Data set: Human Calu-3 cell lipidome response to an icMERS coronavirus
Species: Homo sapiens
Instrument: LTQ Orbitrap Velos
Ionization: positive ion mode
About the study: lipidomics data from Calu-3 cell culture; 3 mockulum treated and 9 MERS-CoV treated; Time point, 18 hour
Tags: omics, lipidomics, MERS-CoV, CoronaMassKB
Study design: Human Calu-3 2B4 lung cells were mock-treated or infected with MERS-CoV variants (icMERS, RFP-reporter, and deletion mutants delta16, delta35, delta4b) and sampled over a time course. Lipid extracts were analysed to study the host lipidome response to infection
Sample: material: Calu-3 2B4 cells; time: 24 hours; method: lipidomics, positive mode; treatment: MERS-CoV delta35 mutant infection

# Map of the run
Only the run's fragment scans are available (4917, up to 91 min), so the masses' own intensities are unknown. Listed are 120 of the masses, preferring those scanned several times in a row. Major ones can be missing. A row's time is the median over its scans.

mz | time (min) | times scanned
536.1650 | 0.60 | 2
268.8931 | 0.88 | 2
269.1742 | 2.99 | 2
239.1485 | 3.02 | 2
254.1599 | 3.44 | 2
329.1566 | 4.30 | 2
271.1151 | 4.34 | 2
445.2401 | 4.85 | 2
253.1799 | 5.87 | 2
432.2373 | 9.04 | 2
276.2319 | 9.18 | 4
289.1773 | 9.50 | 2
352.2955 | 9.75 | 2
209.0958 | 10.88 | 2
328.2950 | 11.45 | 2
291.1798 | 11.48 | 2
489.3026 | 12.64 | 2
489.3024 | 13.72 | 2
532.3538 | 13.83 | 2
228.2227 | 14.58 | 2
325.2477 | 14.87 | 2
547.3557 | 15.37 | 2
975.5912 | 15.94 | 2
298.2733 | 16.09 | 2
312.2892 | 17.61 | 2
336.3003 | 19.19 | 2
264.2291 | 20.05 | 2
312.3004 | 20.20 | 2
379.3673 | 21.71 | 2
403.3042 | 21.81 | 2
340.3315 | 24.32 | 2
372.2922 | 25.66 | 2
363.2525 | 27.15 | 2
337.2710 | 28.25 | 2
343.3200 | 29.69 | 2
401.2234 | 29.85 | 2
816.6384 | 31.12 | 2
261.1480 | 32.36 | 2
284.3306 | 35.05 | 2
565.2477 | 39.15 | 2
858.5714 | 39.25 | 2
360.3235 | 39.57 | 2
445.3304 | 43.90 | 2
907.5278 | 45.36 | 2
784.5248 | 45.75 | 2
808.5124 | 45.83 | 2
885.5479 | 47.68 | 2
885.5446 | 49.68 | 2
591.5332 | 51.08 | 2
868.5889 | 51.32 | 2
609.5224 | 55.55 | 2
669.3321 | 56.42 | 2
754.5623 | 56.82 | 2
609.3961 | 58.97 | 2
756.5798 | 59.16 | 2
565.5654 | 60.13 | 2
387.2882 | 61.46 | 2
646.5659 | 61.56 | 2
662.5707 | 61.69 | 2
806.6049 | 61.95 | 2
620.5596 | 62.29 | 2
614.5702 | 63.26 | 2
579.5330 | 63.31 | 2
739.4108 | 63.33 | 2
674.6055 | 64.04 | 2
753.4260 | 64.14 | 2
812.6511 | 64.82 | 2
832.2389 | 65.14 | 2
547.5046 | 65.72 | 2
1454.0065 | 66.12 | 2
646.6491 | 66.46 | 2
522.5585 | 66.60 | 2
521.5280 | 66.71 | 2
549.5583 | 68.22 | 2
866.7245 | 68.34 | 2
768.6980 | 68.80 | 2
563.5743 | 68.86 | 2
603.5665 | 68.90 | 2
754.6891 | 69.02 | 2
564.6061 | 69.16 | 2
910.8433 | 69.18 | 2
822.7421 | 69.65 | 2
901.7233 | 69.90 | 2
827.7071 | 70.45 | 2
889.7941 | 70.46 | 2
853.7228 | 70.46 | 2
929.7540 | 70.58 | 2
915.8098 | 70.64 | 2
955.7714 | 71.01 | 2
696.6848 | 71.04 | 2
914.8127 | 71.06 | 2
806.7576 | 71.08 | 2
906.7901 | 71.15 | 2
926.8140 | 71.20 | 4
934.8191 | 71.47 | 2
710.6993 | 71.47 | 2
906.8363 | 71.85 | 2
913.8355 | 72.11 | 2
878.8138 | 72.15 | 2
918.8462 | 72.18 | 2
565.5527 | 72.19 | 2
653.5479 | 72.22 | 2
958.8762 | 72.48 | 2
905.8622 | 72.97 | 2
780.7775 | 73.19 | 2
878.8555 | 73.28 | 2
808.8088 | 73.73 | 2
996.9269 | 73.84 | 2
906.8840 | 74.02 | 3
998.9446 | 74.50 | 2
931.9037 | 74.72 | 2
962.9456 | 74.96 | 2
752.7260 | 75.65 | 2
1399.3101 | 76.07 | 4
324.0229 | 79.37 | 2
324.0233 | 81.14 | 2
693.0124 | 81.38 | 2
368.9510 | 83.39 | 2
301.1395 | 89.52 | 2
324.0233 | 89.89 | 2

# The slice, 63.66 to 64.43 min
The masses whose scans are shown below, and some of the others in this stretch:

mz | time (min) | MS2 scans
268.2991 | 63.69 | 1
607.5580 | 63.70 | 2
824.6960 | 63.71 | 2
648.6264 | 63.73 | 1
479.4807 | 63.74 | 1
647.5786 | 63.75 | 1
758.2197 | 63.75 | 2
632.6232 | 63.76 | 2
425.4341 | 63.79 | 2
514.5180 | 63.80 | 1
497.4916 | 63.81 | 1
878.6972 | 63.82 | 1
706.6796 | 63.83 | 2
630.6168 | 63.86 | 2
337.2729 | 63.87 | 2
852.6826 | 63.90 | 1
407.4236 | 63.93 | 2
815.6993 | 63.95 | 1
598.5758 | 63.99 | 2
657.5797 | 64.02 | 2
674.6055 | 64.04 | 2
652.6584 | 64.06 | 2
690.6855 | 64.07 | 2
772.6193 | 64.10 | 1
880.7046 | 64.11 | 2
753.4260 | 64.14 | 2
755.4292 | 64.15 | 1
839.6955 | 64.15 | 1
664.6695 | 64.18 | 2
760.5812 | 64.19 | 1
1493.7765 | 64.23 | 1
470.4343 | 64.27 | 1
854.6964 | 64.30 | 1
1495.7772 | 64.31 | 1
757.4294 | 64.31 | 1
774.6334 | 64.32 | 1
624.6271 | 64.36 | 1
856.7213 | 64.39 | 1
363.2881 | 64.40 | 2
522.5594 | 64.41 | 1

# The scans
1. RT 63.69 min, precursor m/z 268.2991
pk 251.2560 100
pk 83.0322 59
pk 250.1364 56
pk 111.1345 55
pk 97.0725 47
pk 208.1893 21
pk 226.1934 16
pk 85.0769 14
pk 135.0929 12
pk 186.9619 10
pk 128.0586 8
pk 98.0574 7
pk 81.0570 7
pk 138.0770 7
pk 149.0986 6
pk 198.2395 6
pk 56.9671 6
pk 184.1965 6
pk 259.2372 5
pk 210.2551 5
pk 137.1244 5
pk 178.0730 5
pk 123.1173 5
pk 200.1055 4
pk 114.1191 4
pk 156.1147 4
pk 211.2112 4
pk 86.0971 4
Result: Tentative composition C18H38N+. Much of the strong signal is not assigned to this ion.

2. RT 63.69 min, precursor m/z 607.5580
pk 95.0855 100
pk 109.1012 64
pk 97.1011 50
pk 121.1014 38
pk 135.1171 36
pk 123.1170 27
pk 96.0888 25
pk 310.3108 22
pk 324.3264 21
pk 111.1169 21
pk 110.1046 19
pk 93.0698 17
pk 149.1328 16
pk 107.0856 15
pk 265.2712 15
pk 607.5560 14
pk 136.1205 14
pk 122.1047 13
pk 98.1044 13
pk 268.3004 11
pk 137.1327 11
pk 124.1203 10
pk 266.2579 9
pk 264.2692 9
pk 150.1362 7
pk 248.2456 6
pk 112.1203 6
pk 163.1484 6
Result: By mass alone: 135.1171 C10H15+, 121.1014 C9H13+, 109.1012 C8H13+, 97.1011 C7H13+, 95.0855 C7H11+. Ranked ion formulas (unconfirmed): C38H75N2OS+ 0.12. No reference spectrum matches.

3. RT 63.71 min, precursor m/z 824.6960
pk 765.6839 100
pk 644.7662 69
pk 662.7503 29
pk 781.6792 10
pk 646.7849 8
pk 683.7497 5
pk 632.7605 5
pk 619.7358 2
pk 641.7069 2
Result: Probably HexCer 43:2;O2, C49H93NO8, as [M+H]+. A better scan would help confirm this.

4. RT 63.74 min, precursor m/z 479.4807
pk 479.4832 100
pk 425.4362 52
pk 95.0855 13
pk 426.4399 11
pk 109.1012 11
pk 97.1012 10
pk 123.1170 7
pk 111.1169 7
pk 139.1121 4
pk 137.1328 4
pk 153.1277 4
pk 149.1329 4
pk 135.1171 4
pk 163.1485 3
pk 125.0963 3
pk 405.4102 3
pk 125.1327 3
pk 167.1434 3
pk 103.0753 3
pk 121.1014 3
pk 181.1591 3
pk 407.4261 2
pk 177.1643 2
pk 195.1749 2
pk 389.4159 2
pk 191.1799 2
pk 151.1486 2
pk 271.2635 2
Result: Fragment formulas: 425.4362 C28H57O2+, 95.0855 C7H11+. Tentative composition C32H63O2+.

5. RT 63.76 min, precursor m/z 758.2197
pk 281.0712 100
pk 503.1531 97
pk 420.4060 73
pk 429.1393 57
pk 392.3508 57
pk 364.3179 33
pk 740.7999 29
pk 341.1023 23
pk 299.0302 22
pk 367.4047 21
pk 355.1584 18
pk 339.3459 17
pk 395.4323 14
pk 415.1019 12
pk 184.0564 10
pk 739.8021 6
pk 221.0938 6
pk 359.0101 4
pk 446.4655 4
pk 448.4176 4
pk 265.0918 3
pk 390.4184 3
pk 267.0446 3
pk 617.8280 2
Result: Likely siloxane background ion. A better scan would help confirm this.

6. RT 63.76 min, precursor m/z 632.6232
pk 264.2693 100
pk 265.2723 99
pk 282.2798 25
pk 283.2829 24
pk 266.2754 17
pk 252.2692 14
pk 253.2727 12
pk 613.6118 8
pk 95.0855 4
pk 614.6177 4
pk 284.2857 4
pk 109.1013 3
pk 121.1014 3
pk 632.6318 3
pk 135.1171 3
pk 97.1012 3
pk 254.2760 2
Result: Tentative composition C42H80NO2+. The selected precursor is its M+2 isotope peak.

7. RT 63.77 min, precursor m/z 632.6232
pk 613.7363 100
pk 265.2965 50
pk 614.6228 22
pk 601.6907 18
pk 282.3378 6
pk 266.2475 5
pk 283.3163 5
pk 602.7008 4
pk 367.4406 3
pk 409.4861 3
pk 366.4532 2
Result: Likely inorganic or metal-containing ion.

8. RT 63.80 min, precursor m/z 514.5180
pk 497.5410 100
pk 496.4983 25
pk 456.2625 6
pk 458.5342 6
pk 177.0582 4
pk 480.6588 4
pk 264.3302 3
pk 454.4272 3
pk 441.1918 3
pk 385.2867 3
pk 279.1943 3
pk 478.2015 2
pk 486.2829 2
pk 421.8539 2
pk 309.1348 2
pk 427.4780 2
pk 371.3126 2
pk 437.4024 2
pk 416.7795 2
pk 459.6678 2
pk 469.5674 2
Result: Tentative composition C32H68NO3+. A better scan would help confirm this. Much of the strong signal is not assigned to this ion.

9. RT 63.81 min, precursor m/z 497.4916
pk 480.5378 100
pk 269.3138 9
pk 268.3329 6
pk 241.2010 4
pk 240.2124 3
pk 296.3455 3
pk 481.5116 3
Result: Tentative composition C32H65O3+. A better scan would help confirm this.

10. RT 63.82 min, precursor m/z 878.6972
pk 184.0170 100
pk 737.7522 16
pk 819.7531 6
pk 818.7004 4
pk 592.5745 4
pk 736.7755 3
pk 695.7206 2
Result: Tentative composition C52H97NO7P+.

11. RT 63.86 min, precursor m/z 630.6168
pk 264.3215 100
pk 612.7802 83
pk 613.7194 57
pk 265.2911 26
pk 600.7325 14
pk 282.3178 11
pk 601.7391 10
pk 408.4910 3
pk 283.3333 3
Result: The ion is C42H80NO2+. A better scan would help confirm this. Much of the strong signal is not assigned to this ion.

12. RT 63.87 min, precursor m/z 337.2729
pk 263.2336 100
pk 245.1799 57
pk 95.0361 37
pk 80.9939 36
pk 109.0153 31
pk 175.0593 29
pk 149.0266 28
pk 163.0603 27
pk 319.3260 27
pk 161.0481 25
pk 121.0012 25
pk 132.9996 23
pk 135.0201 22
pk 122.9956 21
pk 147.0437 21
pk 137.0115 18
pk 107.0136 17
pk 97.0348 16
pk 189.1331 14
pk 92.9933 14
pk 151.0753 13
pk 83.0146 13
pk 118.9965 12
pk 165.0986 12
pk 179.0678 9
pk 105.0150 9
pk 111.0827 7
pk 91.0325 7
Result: Tentative composition C21H37O3+. Much of the strong signal is not assigned to this ion.

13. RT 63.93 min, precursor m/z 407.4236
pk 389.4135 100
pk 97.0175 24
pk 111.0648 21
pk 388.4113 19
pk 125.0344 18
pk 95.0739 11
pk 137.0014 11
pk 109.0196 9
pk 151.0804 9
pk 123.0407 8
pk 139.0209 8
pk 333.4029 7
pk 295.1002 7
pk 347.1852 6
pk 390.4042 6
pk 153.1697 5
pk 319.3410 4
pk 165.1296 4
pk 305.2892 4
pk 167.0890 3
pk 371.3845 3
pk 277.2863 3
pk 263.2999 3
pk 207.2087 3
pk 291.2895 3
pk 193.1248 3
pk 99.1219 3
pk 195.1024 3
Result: Losses from the precursor: H2O to 389.4135. Tentative composition C28H55O+. Much of the strong signal is not assigned to this ion.

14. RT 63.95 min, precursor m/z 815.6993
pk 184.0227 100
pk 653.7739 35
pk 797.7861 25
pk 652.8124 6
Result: Tentative composition C47H96N2O6P+.

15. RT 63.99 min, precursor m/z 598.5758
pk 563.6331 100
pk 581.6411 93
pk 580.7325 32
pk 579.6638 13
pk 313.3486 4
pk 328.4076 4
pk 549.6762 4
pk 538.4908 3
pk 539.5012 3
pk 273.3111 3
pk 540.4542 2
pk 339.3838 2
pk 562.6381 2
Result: Tentative composition C37H76NO4+.

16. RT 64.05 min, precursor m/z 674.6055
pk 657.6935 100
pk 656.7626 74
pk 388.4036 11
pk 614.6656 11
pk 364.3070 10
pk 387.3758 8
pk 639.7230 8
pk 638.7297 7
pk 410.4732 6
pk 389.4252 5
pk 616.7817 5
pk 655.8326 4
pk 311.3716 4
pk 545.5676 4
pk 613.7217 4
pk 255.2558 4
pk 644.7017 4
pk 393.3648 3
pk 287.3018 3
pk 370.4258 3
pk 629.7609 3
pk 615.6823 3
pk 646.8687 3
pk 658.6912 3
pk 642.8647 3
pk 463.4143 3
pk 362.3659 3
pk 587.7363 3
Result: Likely inorganic or metal-containing ion.

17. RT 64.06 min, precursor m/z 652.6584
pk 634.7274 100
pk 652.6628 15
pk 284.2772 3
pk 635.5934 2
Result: The ion is C42H86NO3+. A better scan would help confirm this. Much of the strong signal is not assigned to this ion.

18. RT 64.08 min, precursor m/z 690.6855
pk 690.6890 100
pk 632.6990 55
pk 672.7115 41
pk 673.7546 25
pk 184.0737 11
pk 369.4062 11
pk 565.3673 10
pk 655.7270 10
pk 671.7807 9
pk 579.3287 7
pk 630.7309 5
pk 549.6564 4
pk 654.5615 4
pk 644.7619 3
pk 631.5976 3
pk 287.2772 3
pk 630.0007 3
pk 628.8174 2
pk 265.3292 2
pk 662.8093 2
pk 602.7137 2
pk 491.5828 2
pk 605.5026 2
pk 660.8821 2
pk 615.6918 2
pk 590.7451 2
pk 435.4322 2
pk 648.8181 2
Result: Likely inorganic or metal-containing ion.

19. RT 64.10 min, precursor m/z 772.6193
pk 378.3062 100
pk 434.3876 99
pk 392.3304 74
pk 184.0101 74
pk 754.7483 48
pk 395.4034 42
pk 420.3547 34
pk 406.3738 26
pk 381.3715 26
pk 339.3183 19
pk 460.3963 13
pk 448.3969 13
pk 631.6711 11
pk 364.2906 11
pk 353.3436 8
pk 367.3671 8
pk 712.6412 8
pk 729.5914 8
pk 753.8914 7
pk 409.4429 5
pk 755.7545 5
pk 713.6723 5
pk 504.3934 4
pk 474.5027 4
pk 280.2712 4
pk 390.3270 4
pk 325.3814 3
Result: Probably PE 39:0, C44H88NO8P, as [M+H-H2O]+. A better scan would help confirm this.

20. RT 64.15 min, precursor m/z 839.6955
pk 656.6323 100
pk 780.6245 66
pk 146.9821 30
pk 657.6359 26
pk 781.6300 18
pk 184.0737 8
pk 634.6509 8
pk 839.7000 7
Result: Losses from the precursor: C3H9N to 780.6245. Assigned product ions: 780.6245 C44H88NNaO6P+, 634.6509 C42H84NO2+, 146.9821 C2H5NaO4P+. Ion C47H97N2NaO6P+, likely [M+Na]+ of C47H97N2O6P; structure open. Class: Sphingolipids.

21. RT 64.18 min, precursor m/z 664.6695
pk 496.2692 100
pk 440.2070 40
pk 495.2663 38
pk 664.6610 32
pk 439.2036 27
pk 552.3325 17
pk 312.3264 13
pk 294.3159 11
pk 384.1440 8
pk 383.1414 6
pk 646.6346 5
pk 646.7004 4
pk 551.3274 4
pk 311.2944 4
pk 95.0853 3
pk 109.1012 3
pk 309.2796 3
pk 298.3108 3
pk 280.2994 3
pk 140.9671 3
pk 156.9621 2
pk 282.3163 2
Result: Likely inorganic or metal-containing ion. A better scan would help confirm this.

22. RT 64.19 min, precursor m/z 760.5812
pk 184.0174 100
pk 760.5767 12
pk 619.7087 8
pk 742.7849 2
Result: Tentative composition C42H83NO8P+. A better scan would help confirm this.

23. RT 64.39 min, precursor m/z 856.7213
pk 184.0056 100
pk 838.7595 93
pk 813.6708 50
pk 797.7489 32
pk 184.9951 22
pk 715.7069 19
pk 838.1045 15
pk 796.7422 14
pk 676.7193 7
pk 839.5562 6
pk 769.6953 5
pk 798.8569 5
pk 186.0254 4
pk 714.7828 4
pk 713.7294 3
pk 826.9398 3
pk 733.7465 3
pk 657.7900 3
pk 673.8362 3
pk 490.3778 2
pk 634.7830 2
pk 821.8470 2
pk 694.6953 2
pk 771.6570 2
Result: Tentative composition C50H98NO9+. A better scan would help confirm this. Much of the strong signal is not assigned to this ion.

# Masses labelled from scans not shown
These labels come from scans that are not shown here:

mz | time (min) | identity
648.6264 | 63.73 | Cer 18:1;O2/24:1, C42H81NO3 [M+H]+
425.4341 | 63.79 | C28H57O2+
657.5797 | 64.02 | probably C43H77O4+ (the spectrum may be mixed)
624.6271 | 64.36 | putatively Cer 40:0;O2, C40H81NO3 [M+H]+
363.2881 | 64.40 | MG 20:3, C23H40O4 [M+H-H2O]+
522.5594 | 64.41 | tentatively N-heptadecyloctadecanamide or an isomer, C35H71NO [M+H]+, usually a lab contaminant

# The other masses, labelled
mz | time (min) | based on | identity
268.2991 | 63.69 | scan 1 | tentatively C18H38N+ (the spectrum may be mixed)
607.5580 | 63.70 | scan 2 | unassigned
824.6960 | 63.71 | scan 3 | likely HexCer 43:2;O2, C49H93NO8 [M+H]+
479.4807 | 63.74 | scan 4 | tentatively C32H63O2+
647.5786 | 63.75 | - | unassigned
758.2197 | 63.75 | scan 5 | probably a siloxane background ion
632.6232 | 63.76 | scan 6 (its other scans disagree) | perhaps an isotope peak of C42H80NO2+
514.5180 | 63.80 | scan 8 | tentatively C32H68NO3+ (the spectrum may be mixed)
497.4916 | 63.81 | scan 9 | tentatively C32H65O3+
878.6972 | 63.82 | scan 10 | tentatively C52H97NO7P+
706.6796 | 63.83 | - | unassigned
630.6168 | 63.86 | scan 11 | probably C42H80NO2+ (the spectrum may be mixed)
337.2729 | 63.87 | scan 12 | tentatively C21H37O3+ (the spectrum may be mixed)
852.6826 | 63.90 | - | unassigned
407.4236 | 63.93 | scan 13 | tentatively C28H55O+ (the spectrum may be mixed)
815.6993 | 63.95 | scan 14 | tentatively C47H96N2O6P+
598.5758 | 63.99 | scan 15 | tentatively C37H76NO4+
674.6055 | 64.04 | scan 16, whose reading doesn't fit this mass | unassigned
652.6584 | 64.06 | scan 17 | probably C42H86NO3+ (the spectrum may be mixed)
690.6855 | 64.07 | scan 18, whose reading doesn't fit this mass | unassigned
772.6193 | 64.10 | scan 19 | likely PE 39:0, C44H88NO8P [M+H-H2O]+
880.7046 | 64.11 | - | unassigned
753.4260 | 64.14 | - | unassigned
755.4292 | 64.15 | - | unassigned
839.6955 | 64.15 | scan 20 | probably C47H97N2O6P [M+Na]+
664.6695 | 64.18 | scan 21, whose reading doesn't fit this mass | unassigned
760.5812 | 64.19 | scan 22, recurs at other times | tentatively C42H83NO8P+ (perhaps background, or a peak's tail)
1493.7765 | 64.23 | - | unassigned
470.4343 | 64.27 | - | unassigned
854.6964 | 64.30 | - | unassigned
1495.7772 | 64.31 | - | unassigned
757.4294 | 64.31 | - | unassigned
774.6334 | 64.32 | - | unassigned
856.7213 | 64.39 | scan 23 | tentatively C50H98NO9+ (the spectrum may be mixed)